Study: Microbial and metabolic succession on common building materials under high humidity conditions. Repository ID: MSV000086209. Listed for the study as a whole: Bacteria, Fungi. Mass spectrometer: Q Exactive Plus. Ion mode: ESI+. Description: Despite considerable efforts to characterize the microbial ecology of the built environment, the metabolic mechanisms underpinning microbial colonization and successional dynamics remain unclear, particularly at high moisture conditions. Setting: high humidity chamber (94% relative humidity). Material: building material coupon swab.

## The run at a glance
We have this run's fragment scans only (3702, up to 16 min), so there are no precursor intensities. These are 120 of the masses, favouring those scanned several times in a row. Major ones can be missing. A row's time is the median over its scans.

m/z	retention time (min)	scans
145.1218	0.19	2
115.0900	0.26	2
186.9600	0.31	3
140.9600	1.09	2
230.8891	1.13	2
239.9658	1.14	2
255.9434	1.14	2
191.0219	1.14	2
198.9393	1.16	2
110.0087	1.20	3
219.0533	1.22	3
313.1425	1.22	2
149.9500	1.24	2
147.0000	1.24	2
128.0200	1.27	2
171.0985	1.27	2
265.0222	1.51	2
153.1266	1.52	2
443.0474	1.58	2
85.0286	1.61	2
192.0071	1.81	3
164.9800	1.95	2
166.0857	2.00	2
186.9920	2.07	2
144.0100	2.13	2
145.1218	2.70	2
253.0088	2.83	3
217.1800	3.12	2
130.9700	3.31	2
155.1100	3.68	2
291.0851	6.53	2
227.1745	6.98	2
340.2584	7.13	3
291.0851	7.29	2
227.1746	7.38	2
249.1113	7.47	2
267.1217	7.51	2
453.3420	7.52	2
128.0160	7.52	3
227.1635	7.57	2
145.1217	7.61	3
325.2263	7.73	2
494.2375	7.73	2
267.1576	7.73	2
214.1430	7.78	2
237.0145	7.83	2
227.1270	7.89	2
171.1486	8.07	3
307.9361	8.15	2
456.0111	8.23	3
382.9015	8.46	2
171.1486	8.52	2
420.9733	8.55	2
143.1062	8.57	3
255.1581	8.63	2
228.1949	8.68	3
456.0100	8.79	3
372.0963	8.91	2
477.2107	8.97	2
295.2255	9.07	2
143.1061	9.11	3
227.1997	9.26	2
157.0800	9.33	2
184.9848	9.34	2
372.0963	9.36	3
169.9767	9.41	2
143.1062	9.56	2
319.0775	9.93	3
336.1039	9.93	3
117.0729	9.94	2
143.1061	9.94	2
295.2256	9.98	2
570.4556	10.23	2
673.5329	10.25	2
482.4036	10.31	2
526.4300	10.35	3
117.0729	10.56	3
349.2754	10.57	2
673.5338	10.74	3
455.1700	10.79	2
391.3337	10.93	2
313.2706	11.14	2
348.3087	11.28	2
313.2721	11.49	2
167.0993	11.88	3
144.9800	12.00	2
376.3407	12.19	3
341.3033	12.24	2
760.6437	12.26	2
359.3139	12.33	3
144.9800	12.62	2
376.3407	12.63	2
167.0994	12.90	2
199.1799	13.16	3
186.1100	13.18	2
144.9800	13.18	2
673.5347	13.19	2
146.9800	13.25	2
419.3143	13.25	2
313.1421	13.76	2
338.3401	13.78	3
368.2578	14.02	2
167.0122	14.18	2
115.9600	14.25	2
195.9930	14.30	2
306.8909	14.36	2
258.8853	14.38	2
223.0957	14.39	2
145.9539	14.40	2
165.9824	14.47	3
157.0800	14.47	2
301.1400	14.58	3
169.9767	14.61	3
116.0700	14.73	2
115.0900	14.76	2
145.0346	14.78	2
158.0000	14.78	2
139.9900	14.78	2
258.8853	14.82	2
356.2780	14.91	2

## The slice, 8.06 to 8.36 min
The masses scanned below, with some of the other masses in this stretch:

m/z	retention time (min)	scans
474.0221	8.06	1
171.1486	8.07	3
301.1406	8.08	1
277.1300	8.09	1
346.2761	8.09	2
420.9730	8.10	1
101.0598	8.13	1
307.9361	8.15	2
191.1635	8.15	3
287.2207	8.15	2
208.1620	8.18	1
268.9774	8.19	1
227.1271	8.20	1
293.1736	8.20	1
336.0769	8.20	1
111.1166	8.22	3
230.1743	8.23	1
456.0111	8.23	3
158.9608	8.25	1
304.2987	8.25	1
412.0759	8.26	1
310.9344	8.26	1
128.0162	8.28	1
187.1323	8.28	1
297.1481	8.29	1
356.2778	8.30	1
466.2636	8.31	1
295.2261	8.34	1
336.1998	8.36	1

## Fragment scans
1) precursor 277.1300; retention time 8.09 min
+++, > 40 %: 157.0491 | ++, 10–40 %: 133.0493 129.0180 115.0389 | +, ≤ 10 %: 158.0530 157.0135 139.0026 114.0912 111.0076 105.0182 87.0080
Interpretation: Fragments with one fitting formula: 115.0389 C5H7O3+, 105.0182 C3H5O4+.

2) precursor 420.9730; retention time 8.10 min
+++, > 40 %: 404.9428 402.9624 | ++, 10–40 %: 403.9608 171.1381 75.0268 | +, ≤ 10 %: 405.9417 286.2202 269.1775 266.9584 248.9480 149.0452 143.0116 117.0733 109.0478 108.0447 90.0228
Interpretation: Likely inorganic or metal-containing ion. Confidence 0.80.

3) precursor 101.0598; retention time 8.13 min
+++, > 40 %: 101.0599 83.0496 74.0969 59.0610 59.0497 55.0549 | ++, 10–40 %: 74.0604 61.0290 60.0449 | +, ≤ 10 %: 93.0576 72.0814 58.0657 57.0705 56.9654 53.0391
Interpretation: [M+H]+ of C5H8O2; probably 5-valerolactone, O=C1CCCCO1 or a near isomer. Confidence 0.73. Class: Lactones.
Annotated peaks:
53.0391 C4H5+ loss of CH4O2
55.0549 C4H7+ loss of CH2O2
57.0705 C4H9+ loss of CO2
59.0497 C3H7O+ loss of C2H2O
61.0290 C2H5O2+ loss of C3H4
83.0496 C5H7O+ loss of H2O
101.0599 precursor
Structure candidates for C5H8O2 [M+H]+, most likely first:
5-valerolactone, O=C1CCCCO1: 24%
pent-3-enoic acid, CC=CCC(=O)O: 5%
Gamma-Valerolactone, CC1CCC(=O)O1: 5%
3,3-Dimethylacrylic acid, CC(C)=CC(=O)O: 5%
other: 61%

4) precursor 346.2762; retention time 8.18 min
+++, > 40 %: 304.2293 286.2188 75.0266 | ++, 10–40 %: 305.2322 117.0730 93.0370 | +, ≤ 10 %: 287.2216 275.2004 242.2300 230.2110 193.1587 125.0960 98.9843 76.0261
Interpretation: Formula candidates: C19H40NO2S+ 0.17. Mass differences fit C3H6 to 304.2293.

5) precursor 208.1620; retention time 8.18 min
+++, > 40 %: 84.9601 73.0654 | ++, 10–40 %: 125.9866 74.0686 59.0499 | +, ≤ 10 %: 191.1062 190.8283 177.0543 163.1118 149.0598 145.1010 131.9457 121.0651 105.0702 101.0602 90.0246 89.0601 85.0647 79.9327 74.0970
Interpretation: Ion C10H23O4+, likely [M+H]+ of C10H22O4; structure open. Confidence 0.90. Class: Organooxygen compounds. What was isolated is the M+1 isotope of that ion.

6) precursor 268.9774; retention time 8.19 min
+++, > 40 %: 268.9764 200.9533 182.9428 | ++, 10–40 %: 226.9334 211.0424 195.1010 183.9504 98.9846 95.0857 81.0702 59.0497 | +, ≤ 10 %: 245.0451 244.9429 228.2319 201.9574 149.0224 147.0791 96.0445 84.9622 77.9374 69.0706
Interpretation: Fragments with one fitting formula: 59.0497 C3H7O+.

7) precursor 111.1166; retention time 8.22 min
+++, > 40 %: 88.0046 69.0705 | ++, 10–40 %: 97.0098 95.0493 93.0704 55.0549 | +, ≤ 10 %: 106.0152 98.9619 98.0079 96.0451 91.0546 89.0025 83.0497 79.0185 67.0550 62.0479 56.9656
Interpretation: Ion formula C8H15+; adduct and structure open. Possibly formed in the source.

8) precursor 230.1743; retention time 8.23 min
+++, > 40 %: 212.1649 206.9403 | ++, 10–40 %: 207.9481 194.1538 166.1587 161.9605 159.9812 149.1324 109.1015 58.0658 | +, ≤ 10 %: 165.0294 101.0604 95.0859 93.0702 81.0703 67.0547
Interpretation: Ion formula C12H24NO3+; adduct and structure open. Confidence 1.00.
Annotated peaks:
58.0658 C3H8N+
67.0547 C5H7+
81.0703 C6H9+
93.0702 C7H9+
95.0859 C7H11+
101.0604 C5H9O2+
109.1015 C8H13+
149.1324 C11H17+
166.1587 C11H20N+ loss of CH2O2 + H2O
194.1538 C12H20NO+ loss of 2 H2O
212.1649 C12H22NO2+ loss of H2O

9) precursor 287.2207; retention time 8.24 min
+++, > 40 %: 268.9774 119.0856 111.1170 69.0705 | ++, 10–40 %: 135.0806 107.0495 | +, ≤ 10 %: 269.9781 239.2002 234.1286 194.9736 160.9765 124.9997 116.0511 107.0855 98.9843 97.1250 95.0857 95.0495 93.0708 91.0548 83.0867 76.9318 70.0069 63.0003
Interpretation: [M+H]+ of C16H30O4, probably 2,2,4-Trimethyl-1,3-pentadienol diisobutyrate, CC(C)C(=O)OCC(C)(C)C(OC(=O)C(C)C)C(C)C. Confidence 0.78.
Annotated peaks:
69.0705 C5H9+
91.0548 C7H7+
93.0708 C7H9+
95.0495 C6H7O+
95.0857 C7H11+
107.0495 C7H7O+
107.0855 C8H11+
111.1170 C8H15+
119.0856 C9H11+
135.0806 C9H11O+
239.2002 C15H27O2+ loss of CH4O2
Structure candidates for C16H30O4 [M+H]+, most likely first:
2,2,4-Trimethyl-1,3-pentadienol diisobutyrate, CC(C)C(=O)OCC(C)(C)C(OC(=O)C(C)C)C(C)C: 78%
other: 22%

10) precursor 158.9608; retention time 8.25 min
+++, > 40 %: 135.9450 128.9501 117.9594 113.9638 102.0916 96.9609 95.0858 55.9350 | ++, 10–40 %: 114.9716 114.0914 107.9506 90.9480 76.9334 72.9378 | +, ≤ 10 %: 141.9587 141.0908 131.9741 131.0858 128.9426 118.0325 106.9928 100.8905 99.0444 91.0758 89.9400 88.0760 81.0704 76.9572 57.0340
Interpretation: Probably not a sample metabolite as such: iron adduct ion, FeC3H5NO3+. Confidence 0.97.

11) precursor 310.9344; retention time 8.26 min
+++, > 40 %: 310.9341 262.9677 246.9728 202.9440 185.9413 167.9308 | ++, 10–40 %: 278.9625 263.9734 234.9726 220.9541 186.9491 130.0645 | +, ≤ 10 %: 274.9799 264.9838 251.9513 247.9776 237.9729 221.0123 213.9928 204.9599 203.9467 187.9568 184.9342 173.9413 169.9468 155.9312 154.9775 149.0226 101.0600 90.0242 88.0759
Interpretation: Likely inorganic or metal-containing ion. Confidence 0.80.

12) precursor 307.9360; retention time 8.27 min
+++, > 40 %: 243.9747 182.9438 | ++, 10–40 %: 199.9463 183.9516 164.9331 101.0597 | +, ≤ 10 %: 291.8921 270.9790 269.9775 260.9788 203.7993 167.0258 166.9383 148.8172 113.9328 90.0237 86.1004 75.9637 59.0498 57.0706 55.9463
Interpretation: Likely inorganic or metal-containing ion. Confidence 0.80.

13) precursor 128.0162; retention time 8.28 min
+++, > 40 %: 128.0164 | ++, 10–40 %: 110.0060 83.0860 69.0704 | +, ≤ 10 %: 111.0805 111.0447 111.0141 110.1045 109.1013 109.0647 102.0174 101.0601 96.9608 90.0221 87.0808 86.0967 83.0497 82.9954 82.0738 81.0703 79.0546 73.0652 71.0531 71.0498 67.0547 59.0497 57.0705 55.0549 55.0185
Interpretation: Ion formula C5H6NOS+; adduct and structure open.

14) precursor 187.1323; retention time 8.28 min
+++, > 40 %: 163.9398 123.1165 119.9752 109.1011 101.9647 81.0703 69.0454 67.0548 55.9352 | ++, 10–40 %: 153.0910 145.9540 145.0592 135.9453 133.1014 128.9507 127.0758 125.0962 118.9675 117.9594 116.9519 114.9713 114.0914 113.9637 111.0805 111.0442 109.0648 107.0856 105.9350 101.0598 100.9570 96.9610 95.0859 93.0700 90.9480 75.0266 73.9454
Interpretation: Ion C10H19O3+, likely [M+H]+ of C10H18O3; structure open. Some main peaks are unassigned, so the spectrum may be mixed.

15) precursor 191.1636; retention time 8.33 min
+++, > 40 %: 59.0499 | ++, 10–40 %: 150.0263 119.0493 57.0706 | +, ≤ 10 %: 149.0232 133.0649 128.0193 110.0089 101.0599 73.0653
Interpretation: Tentative composition C10H23O3+. Confidence 0.52.
Annotated peaks:
57.0706 C4H9+
59.0499 C3H7O+
101.0599 C5H9O2+
Structure candidates for C10H22O3 [M+H]+, most likely first:
1-(1-butoxypropan-2-yloxy)propan-2-ol, CCCCOCC(C)OCC(C)O: 27%
other: 73%

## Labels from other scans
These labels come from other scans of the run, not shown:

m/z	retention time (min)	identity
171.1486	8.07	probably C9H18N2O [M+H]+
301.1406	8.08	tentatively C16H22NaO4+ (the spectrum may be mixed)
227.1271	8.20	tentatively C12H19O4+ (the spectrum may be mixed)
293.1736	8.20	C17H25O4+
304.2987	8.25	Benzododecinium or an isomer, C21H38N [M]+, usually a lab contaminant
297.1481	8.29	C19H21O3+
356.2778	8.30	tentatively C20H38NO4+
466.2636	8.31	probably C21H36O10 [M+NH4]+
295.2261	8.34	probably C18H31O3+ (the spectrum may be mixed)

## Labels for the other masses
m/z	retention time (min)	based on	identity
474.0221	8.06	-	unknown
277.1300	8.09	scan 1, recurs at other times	unknown (perhaps background, or a peak's tail)
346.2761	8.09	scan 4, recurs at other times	unknown (perhaps background, or a peak's tail)
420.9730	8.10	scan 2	probably an inorganic or metal-containing ion
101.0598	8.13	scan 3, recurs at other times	likely 5-valerolactone or an isomer, C5H8O2 [M+H]+ (perhaps background, or a peak's tail)
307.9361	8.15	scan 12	probably an inorganic or metal-containing ion
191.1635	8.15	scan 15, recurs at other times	tentatively C10H23O3+ (perhaps background, or a peak's tail)
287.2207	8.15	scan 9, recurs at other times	likely 2,2,4-Trimethyl-1,3-pentadienol diisobutyrate, C16H30O4 [M+H]+, usually a lab contaminant (perhaps background, or a peak's tail)
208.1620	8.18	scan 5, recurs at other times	perhaps an isotope peak of C10H23O4+ (perhaps background, or a peak's tail)
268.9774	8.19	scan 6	unknown
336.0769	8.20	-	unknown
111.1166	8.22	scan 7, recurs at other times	probably C8H15+ (perhaps background, or a peak's tail)
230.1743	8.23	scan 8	C12H24NO3+
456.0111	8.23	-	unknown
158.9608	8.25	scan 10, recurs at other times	probably an iron adduct ion (perhaps background, or a peak's tail)
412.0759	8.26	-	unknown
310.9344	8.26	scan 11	probably an inorganic or metal-containing ion
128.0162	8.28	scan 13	probably C5H6NOS+
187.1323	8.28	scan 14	probably C10H18O3 [M+H]+ (the spectrum may be mixed)
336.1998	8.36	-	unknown